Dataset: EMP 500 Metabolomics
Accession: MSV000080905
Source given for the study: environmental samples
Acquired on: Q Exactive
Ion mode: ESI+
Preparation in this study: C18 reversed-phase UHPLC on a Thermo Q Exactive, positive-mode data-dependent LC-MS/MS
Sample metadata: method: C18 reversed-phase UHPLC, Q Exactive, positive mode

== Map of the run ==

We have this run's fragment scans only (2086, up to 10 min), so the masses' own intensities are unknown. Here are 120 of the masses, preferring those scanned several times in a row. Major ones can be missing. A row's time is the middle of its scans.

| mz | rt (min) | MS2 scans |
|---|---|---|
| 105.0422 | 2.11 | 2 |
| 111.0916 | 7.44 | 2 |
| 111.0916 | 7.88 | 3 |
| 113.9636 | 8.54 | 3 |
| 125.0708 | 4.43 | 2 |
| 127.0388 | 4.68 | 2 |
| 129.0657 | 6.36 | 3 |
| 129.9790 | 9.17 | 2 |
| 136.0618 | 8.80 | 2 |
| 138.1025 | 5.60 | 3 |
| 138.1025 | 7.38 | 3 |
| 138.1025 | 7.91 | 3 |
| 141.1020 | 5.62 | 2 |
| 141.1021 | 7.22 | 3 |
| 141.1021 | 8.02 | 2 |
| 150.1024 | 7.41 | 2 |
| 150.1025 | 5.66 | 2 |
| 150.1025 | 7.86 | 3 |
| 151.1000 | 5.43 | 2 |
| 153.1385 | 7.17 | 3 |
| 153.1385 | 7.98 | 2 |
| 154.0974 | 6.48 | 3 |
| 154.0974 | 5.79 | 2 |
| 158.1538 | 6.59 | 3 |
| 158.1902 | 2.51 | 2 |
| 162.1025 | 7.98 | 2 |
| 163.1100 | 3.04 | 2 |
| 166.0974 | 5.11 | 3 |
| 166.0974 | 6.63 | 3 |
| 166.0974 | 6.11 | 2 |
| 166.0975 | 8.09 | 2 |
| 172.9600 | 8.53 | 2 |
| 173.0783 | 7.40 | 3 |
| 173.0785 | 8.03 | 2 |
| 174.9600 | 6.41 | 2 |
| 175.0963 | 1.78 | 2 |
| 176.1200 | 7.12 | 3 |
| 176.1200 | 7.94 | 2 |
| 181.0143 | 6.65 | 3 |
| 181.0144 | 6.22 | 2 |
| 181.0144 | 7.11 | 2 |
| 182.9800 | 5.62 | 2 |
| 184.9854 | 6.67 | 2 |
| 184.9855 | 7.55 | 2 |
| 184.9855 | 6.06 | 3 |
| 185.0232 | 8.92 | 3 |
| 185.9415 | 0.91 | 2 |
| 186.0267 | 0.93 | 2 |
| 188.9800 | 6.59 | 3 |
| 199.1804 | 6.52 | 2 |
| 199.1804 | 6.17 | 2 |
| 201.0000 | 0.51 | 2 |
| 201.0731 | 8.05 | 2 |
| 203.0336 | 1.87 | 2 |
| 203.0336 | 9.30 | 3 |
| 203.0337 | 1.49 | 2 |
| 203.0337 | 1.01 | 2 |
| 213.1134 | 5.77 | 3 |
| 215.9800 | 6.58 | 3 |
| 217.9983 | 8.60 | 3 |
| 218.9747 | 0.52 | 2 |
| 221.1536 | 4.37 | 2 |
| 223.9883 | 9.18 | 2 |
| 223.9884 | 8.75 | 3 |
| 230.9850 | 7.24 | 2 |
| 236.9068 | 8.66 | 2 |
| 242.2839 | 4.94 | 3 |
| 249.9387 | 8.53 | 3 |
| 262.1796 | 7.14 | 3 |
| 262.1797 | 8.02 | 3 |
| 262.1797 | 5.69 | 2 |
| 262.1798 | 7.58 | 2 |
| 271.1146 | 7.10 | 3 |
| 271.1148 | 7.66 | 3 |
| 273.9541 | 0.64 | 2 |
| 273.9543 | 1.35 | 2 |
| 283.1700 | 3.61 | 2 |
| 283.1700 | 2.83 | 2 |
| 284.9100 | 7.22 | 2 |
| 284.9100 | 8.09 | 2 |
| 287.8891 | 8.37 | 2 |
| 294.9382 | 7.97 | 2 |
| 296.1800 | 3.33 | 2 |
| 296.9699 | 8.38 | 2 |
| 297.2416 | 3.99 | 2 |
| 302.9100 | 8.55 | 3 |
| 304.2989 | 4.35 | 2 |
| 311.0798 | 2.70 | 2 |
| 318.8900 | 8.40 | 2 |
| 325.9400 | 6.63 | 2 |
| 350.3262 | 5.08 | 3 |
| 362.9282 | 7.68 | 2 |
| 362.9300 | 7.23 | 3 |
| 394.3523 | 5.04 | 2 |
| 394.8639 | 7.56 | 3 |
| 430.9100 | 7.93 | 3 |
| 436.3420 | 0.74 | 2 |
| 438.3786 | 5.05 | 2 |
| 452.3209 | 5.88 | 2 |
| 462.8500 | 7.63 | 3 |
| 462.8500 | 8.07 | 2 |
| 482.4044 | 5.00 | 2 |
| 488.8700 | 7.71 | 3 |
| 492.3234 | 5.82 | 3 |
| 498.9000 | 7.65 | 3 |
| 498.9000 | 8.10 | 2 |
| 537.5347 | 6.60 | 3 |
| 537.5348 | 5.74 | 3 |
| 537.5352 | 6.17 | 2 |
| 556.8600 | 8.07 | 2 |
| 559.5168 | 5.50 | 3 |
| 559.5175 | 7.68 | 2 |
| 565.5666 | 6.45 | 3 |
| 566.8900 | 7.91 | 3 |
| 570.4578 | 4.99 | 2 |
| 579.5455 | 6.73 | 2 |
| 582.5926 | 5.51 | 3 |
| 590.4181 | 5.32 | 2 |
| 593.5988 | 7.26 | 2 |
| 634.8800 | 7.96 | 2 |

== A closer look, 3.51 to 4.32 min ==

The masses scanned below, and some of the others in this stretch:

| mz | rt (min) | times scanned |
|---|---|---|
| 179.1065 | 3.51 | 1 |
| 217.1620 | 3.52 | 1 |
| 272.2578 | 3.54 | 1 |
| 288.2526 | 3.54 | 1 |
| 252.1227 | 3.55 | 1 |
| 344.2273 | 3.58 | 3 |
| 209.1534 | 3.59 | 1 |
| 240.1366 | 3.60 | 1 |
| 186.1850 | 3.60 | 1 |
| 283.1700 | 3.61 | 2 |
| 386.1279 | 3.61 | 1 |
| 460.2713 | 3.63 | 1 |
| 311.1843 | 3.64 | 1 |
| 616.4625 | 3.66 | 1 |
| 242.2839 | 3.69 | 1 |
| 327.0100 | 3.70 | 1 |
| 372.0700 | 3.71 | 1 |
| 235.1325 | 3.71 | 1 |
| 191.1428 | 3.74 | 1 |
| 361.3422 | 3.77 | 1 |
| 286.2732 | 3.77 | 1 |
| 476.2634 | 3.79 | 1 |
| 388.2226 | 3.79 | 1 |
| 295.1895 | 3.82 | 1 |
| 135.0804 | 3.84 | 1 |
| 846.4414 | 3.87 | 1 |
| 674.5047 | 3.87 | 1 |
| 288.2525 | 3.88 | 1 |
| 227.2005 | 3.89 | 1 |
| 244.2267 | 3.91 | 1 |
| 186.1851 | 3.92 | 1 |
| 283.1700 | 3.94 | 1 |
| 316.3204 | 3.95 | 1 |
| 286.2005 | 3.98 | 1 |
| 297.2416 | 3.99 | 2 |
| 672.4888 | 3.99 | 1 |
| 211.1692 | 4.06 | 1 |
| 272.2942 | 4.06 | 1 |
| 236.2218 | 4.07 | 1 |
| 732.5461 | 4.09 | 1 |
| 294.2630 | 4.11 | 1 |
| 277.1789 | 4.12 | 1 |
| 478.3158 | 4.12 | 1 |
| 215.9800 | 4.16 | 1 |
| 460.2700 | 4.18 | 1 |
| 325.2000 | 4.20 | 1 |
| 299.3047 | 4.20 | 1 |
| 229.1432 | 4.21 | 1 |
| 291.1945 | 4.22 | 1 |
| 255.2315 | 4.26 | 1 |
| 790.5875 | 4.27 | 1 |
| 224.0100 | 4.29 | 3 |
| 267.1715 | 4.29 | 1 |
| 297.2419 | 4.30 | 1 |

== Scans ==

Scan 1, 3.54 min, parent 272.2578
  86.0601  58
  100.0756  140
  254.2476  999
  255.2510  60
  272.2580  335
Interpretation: C16H34NO2+; most likely C16H33NO2 as [M+H]+. No structure assigned. (p = 0.81).
Structure candidates for C16H33NO2 [M+H]+, most likely first: 11% CCCCCCCCCCCCN1CCOC(O)C1 (in silico) | 89% not listed
Annotated peaks: 86.0601 C4H8NO+ | 100.0756 C5H10NO+ | 254.2476 C16H32NO+ (H2O lost) | 272.2580 precursor

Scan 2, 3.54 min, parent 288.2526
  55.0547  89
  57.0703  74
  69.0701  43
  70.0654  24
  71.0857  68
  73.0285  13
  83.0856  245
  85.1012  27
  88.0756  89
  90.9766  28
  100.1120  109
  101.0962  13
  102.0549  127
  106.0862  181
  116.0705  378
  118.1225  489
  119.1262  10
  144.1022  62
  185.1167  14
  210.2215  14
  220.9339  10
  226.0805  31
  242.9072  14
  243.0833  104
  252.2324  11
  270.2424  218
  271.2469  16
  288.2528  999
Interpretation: C16H34NO3+; most likely C16H33NO3 as [M+H]+. No structure assigned. (p = 0.75).
Annotated peaks: 55.0547 C4H7+ | 57.0703 C4H9+ | 69.0701 C5H9+ | 70.0654 C4H8N+ | 71.0857 C5H11+ | 83.0856 C6H11+ | 85.1012 C6H13+ | 88.0756 C4H10NO+ | 100.1120 C6H14N+ | 102.0549 C4H8NO2+ | 106.0862 C4H12NO2+ | 116.0705 C5H10NO2+ | 118.1225 C6H16NO+ | 144.1022 C7H14NO2+ | 270.2424 C16H32NO2+ (H2O lost) | 288.2528 precursor

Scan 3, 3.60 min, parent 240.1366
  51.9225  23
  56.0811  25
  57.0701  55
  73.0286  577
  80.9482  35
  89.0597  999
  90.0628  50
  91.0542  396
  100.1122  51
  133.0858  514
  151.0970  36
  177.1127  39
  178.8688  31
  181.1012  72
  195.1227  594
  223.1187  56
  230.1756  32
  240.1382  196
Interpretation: Best ion formula, uncertain: C16H18NO+. A better scan would help confirm this. Some main peaks are unassigned, so the spectrum may be mixed.

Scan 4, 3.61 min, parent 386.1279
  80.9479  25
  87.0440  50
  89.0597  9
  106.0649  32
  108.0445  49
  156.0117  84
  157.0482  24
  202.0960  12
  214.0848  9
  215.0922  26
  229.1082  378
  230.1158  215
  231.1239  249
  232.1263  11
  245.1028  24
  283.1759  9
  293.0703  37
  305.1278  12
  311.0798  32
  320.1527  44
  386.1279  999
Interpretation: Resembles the [M+H]+ spectrum of Sulfapyrazole (Cc1cc(NS(=O)(=O)c2ccc(N)cc2)n(-c2ccccc2)n1, m/z 329.1067); the precursor differs by +C2H3NO. Formula C18H19N5O3S, [M+H]+. The scaffold is a hypothesis.
Annotated peaks: 106.0649 C7H8N+ | 108.0445 C6H6NO+ | 156.0117 C6H6NO2S+ | 215.0922 C11H11N4O+ | 229.1082 C12H13N4O+ | 230.1158 C12H14N4O+• | 231.1239 C12H15N4O+ | 293.0703 C12H13N4O3S+ (C6H7N lost) | 386.1279 precursor

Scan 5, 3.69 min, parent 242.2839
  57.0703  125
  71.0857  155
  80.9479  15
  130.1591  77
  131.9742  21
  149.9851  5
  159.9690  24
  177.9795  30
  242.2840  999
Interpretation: The ion is C16H36N+. (p = 1.00). Likely class: Organonitrogen compounds.
Annotated peaks: 57.0703 C4H9+ | 71.0857 C5H11+ | 130.1591 C8H20N+ | 242.2840 precursor

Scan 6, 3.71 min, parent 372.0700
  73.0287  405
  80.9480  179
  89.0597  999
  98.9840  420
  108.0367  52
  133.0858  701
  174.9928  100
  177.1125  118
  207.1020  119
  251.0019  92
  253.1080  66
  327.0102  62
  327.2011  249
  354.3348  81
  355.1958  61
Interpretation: Small ions: 89.0597 C4H9O2+, 73.0287 C3H5O2+. Often a marker: 89.0597 (polyethylene glycol unit); isomers are possible.

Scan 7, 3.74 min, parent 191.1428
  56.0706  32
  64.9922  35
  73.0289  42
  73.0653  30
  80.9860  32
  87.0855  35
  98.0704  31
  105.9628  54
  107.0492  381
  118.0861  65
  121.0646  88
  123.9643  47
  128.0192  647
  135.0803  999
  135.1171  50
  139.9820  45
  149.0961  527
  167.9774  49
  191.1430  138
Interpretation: The ion is C13H19O+. A better scan would help confirm this. (p = 0.98).
Structure candidates for C13H18O [M+H]+, most likely first: 26% 4-[(E)-but-2-enylidene]-3,5,5-trimethylcyclohex-2-en-1-one, CC=CC=C1C(C)=CC(=O)CC1(C)C | 24% Damascenone, CC=CC(=O)C1=C(C)C=CCC1(C)C | 3% 1,5,9-trimethylbicyclo[4.3.1]deca-4,8-dien-3-one, CC1=CC(=O)CC2(C)CC1CC=C2C | 3% 4,8,8a-trimethyl-1,4a,5,6-tetrahydronaphthalen-2-one, CC1=CC(=O)CC2(C)C(C)=CCCC12 | 3% 5,5,7-trimethyl-3,4,4a,6-tetrahydronaphthalen-2-one, CC1=CC2=CC(=O)CCC2C(C)(C)C1 | 41% not listed
Annotated peaks: 107.0492 C7H7O+ (C6H12 lost) | 121.0646 C8H9O+ (C5H10 lost) | 135.0803 C9H11O+ (C4H8 lost) | 135.1171 C10H15+ (C3H4O lost) | 149.0961 C10H13O+ (C3H6 lost) | 191.1430 precursor

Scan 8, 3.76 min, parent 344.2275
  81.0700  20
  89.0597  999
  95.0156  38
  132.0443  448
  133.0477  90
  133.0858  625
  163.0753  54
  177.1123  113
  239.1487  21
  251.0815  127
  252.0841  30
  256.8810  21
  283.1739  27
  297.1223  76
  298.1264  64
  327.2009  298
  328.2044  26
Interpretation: The ion is C14H34NO8+. (p = 1.00).
Annotated peaks: 89.0597 C4H9O2+ | 133.0858 C6H13O3+ | 163.0753 C10H11O2+ | 177.1123 C8H17O4+ | 327.2009 C14H31O8+ (NH3 lost)

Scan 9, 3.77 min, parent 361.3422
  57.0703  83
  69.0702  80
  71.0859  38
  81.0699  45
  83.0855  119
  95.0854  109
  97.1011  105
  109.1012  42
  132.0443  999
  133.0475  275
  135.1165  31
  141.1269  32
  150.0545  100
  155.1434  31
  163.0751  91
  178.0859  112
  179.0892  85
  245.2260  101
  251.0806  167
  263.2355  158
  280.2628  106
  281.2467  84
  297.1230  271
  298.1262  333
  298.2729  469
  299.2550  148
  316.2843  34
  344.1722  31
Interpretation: Small ions: 97.1011 C7H13+, 95.0854 C7H11+, 83.0855 C6H11+, 69.0702 C5H9+, 57.0703 C4H9+.

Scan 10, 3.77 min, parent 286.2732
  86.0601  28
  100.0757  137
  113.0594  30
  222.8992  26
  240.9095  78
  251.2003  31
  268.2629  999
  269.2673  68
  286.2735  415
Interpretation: C17H36NO2+; most likely C17H35NO2 as [M+H]+. No structure assigned. (p = 0.87).
Annotated peaks: 100.0757 C5H10NO+ | 268.2629 C17H34NO+ (H2O lost) | 286.2735 precursor

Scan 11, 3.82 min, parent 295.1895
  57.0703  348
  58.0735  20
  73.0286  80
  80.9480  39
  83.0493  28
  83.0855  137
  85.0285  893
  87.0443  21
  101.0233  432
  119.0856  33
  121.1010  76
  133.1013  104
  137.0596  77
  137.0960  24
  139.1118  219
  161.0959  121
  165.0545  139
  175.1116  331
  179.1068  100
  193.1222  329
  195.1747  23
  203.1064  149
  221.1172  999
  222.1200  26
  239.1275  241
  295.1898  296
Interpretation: C17H27O4+; most likely C17H26O4 as [M+H]+. No structure assigned. (p = 0.88).
Annotated peaks: 57.0703 C4H9+ | 73.0286 C3H5O2+ | 83.0855 C6H11+ | 85.0285 C4H5O2+ | 101.0233 C4H5O3+ | 121.1010 C9H13+ | 133.1013 C10H13+ | 137.0596 C8H9O2+ | 139.1118 C9H15O+ | 161.0959 C11H13O+ | 165.0545 C9H9O3+ | 175.1116 C12H15O+ | 179.1068 C11H15O2+ | 193.1222 C12H17O2+ | 221.1172 C13H17O3+ (C4H10O lost) | 239.1275 C13H19O4+ (C4H8 lost) | 295.1898 precursor

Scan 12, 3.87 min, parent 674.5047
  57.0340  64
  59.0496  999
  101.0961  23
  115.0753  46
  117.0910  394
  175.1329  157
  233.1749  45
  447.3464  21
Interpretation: PPG (11), CC(O)COC(C)COC(C)COC(C)COC(C)COC(C)COC(C)COC(C)COC(C)COC(C)COC(C)CO; C33H68O12, [M+NH4]+. No standard was run. (p = 0.94). Likely class: Organooxygen compounds.
Structure candidates for C33H68O12 [M+NH4]+, most likely first: 94% PPG (11), CC(O)COC(C)COC(C)COC(C)COC(C)COC(C)COC(C)COC(C)COC(C)COC(C)COC(C)CO | 6% not listed
Annotated peaks: 57.0340 C3H5O+ | 59.0496 C3H7O+ | 115.0753 C6H11O2+ | 117.0910 C6H13O2+ | 175.1329 C9H19O3+ | 233.1749 C12H25O4+

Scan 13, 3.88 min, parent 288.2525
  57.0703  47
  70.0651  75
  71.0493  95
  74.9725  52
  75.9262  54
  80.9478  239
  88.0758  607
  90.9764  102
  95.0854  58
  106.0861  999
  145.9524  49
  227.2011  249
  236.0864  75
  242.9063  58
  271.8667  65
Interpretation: Tentative: Lauryl diethanolamide (C16H33NO3, [M+H]+), CCCCCCCCCCCC(=O)N(CCO)CCO, or a close isomer. Chain isomers are possible.
Annotated peaks: 57.0703 C4H9+ | 70.0651 C4H8N+ | 88.0758 C4H10NO+ | 95.0854 C7H11+ | 106.0861 C4H12NO2+ | 227.2011 C14H27O2+ (C2H7NO lost)

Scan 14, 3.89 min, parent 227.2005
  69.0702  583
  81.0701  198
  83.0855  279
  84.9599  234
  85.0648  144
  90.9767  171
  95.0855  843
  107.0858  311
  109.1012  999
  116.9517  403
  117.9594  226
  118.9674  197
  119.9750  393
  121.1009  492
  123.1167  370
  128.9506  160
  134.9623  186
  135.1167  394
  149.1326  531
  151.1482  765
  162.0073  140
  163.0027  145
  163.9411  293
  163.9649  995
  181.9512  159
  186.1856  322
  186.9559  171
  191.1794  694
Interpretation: C14H27O2+; most likely C14H26O2 as [M+H]+. No structure assigned. (p = 0.95).
Annotated peaks: 69.0702 C5H9+ | 81.0701 C6H9+ | 83.0855 C6H11+ | 85.0648 C5H9O+ | 95.0855 C7H11+ | 107.0858 C8H11+ | 109.1012 C8H13+ | 121.1009 C9H13+ | 123.1167 C9H15+ | 149.1326 C11H17+ | 151.1482 C11H19+ (C3H8O2 lost) | 191.1794 C14H23+ (2 H2O lost)

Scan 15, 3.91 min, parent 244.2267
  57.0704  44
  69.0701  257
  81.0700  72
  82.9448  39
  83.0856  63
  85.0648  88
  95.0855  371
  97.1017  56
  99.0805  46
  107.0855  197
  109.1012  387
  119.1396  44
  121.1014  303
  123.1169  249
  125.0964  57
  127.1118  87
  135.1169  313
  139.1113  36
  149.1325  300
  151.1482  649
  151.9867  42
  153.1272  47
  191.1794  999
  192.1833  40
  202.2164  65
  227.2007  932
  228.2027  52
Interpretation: Comes out with scan 14, and together they fit one molecule, C14H26O2, as [M+H]+ there and [M+NH4]+ here. So this ion is probably C14H30NO2+.
Annotated peaks: 57.0704 C4H9+ | 69.0701 C5H9+ | 81.0700 C6H9+ | 83.0856 C6H11+ | 85.0648 C5H9O+ | 95.0855 C7H11+ | 97.1017 C7H13+ | 99.0805 C6H11O+ | 107.0855 C8H11+ | 109.1012 C8H13+ | 121.1014 C9H13+ | 123.1169 C9H15+ | 125.0964 C8H13O+ | 127.1118 C8H15O+ | 149.1325 C11H17+ | 151.1482 C11H19+ | 191.1794 C14H23+ (2 H2O + NH3 lost) | 202.2164 C12H28NO+ (C2H2O lost) | 227.2007 C14H27O2+ (NH3 lost)

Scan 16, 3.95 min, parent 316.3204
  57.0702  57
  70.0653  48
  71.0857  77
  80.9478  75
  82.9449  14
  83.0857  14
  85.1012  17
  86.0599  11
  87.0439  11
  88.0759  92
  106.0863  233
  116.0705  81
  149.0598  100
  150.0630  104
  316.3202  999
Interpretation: The ion is C19H42NO2+. (p = 0.99).
Annotated peaks: 57.0702 C4H9+ | 71.0857 C5H11+ | 83.0857 C6H11+ | 85.1012 C6H13+ | 87.0439 C4H7O2+ | 316.3202 precursor

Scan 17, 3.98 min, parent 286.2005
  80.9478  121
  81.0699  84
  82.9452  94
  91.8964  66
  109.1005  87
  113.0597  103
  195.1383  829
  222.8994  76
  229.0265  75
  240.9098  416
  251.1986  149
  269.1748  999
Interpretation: C15H28NO4+; most likely C15H24O4 as [M+NH4]+. No structure assigned. (p = 0.94).
Annotated peaks: 81.0699 C6H9+ | 109.1005 C8H13+ | 113.0597 C6H9O2+ | 195.1383 C12H19O2+ (C3H9NO2 lost) | 269.1748 C15H25O4+ (NH3 lost)

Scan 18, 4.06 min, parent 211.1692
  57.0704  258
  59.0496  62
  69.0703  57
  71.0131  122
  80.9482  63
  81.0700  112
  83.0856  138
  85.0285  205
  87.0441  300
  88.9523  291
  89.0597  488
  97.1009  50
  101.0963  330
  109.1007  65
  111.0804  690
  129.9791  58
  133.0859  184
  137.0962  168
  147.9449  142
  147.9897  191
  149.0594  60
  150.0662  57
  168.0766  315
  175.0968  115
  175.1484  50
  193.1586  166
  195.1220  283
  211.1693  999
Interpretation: The ion is C13H23O2+. (p = 0.99).
Structure candidates for C13H22O2 [M+H]+, most likely first: 12% 2-cyclohex-3-en-1-yl-4,5,5-trimethyl-1,3-dioxane, CC1OC(C2CC=CCC2)OCC1(C)C | 11% 2-cyclohex-3-en-1-yl-4,4,6-trimethyl-1,3-dioxane, CC1CC(C)(C)OC(C2CC=CCC2)O1 | 11% Citral propylene glycol acetal, CC(C)=CCCC(C)=CC1OCC(C)O1 | 66% not listed
Annotated peaks: 57.0704 C4H9+ | 59.0496 C3H7O+ | 69.0703 C5H9+ | 71.0131 C3H3O2+ | 81.0700 C6H9+ | 83.0856 C6H11+ | 85.0285 C4H5O2+ | 87.0441 C4H7O2+ | 97.1009 C7H13+ | 101.0963 C6H13O+ | 109.1007 C8H13+ | 111.0804 C7H11O+ | 137.0962 C9H13O+ (C4H10O lost) | 175.1484 C13H19+ (2 H2O lost) | 193.1586 C13H21O+ (H2O lost) | 211.1693 precursor

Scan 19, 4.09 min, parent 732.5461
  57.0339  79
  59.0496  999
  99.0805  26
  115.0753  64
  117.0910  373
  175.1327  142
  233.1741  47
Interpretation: PPG (12), CC(O)COC(C)COC(C)COC(C)COC(C)COC(C)COC(C)COC(C)COC(C)COC(C)COC(C)COC(C)CO; C36H74O13, [M+NH4]+. No standard was run. (p = 0.95). Likely class: Organooxygen compounds.
Structure candidates for C36H74O13 [M+NH4]+, most likely first: 95% PPG (12), CC(O)COC(C)COC(C)COC(C)COC(C)COC(C)COC(C)COC(C)COC(C)COC(C)COC(C)COC(C)CO | 5% not listed
Annotated peaks: 57.0339 C3H5O+ | 59.0496 C3H7O+ | 115.0753 C6H11O2+ | 117.0910 C6H13O2+ | 175.1327 C9H19O3+ | 233.1741 C12H25O4+

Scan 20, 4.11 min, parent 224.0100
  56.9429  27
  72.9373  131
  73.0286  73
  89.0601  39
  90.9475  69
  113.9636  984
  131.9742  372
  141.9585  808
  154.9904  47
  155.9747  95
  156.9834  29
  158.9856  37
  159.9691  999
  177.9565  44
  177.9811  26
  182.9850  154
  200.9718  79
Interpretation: Reads as inorganic or metal-containing ion. (p = 0.80)

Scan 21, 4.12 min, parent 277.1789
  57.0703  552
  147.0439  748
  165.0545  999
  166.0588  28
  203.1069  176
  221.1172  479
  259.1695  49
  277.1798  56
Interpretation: The ion is C17H25O3+. (p = 1.00). Likely class: Cinnamic acids and derivatives.
Annotated peaks: 57.0703 C4H9+ | 147.0439 C9H7O2+ | 165.0545 C9H9O3+ | 203.1069 C13H15O2+ (C4H10O lost) | 221.1172 C13H17O3+ (C4H8 lost) | 259.1695 C17H23O2+ (H2O lost) | 277.1798 precursor

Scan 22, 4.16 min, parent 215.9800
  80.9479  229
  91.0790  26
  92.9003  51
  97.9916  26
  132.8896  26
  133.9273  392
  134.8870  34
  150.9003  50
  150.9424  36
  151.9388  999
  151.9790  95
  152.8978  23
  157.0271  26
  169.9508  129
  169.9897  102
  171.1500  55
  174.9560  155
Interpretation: Reads as inorganic or metal-containing ion. (p = 0.80)

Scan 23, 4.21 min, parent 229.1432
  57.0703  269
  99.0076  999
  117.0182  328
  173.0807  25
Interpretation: C12H21O4+; most likely C12H20O4 as [M+H]+. No structure assigned. (p = 0.99). Likely class: Fatty Acyls.
Annotated peaks: 57.0703 C4H9+ | 99.0076 C4H3O3+ | 117.0182 C4H5O4+

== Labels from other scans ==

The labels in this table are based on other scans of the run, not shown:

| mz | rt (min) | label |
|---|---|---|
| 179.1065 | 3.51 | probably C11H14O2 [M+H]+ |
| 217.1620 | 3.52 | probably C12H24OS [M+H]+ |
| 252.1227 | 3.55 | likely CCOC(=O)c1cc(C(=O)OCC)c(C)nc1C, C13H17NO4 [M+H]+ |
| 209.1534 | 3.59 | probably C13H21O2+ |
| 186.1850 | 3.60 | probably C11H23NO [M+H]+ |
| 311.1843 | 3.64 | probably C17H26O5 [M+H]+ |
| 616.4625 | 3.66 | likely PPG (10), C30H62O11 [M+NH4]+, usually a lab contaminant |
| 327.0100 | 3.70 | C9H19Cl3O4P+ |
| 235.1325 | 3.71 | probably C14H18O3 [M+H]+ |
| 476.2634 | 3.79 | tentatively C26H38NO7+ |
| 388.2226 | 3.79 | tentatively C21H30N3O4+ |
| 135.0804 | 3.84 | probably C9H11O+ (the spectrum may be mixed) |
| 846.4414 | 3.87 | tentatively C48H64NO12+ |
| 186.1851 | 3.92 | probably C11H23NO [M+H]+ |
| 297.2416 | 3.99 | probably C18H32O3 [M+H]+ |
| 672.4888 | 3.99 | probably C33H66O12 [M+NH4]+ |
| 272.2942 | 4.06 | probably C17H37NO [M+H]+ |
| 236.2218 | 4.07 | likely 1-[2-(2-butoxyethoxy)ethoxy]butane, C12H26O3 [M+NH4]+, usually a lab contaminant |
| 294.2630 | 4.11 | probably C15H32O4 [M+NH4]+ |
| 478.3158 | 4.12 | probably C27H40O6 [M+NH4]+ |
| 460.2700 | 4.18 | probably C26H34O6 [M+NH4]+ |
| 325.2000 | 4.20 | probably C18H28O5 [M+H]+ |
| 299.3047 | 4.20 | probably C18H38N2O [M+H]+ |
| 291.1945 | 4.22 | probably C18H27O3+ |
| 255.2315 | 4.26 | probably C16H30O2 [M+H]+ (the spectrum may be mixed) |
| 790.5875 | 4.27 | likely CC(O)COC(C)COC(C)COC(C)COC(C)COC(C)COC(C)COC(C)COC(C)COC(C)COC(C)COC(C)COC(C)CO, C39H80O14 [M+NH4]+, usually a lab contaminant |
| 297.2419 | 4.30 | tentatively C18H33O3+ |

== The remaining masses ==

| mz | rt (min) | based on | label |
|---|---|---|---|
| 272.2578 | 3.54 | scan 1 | probably C16H33NO2 [M+H]+ |
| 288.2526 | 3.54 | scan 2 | probably C16H33NO3 [M+H]+ |
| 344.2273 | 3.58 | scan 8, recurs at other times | C14H34NO8+ (perhaps background, or a peak's tail) |
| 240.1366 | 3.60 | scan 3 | tentatively C16H18NO+ (the spectrum may be mixed) |
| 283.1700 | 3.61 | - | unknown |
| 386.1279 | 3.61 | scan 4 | probably C18H19N5O3S [M+H]+ |
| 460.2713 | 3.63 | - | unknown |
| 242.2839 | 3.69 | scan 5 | C16H36N+ |
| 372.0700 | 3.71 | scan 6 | unknown |
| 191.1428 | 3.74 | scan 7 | probably C13H19O+ |
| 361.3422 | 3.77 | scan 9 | unknown |
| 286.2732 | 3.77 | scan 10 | probably C17H35NO2 [M+H]+ |
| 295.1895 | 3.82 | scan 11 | probably C17H26O4 [M+H]+ |
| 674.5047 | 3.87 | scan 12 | PPG (11), C33H68O12 [M+NH4]+, usually a lab contaminant |
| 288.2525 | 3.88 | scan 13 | tentatively Lauryl diethanolamide or an isomer, C16H33NO3 [M+H]+, usually a lab contaminant |
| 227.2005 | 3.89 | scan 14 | probably C14H26O2 [M+H]+ |
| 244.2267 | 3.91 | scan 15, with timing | probably [M+NH4]+ of the molecule that gives 227.2005 (C14H26O2) |
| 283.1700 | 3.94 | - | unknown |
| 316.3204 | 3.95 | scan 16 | C19H42NO2+ |
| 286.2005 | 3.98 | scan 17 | probably C15H24O4 [M+NH4]+ |
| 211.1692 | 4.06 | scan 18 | C13H23O2+ |
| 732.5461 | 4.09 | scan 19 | PPG (12), C36H74O13 [M+NH4]+, usually a lab contaminant |
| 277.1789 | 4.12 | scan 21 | C17H25O3+ |
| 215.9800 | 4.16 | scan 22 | probably an inorganic or metal-containing ion |
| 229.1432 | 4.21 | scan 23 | probably C12H20O4 [M+H]+ |
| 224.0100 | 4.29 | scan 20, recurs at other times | probably an inorganic or metal-containing ion (perhaps background, or a peak's tail) |
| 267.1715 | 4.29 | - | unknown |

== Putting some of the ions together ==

- At 3.89 min, 2 masses probably come from one molecule, C14H26O2: 227.2005 [M+H]+ and 244.2267 [M+NH4]+.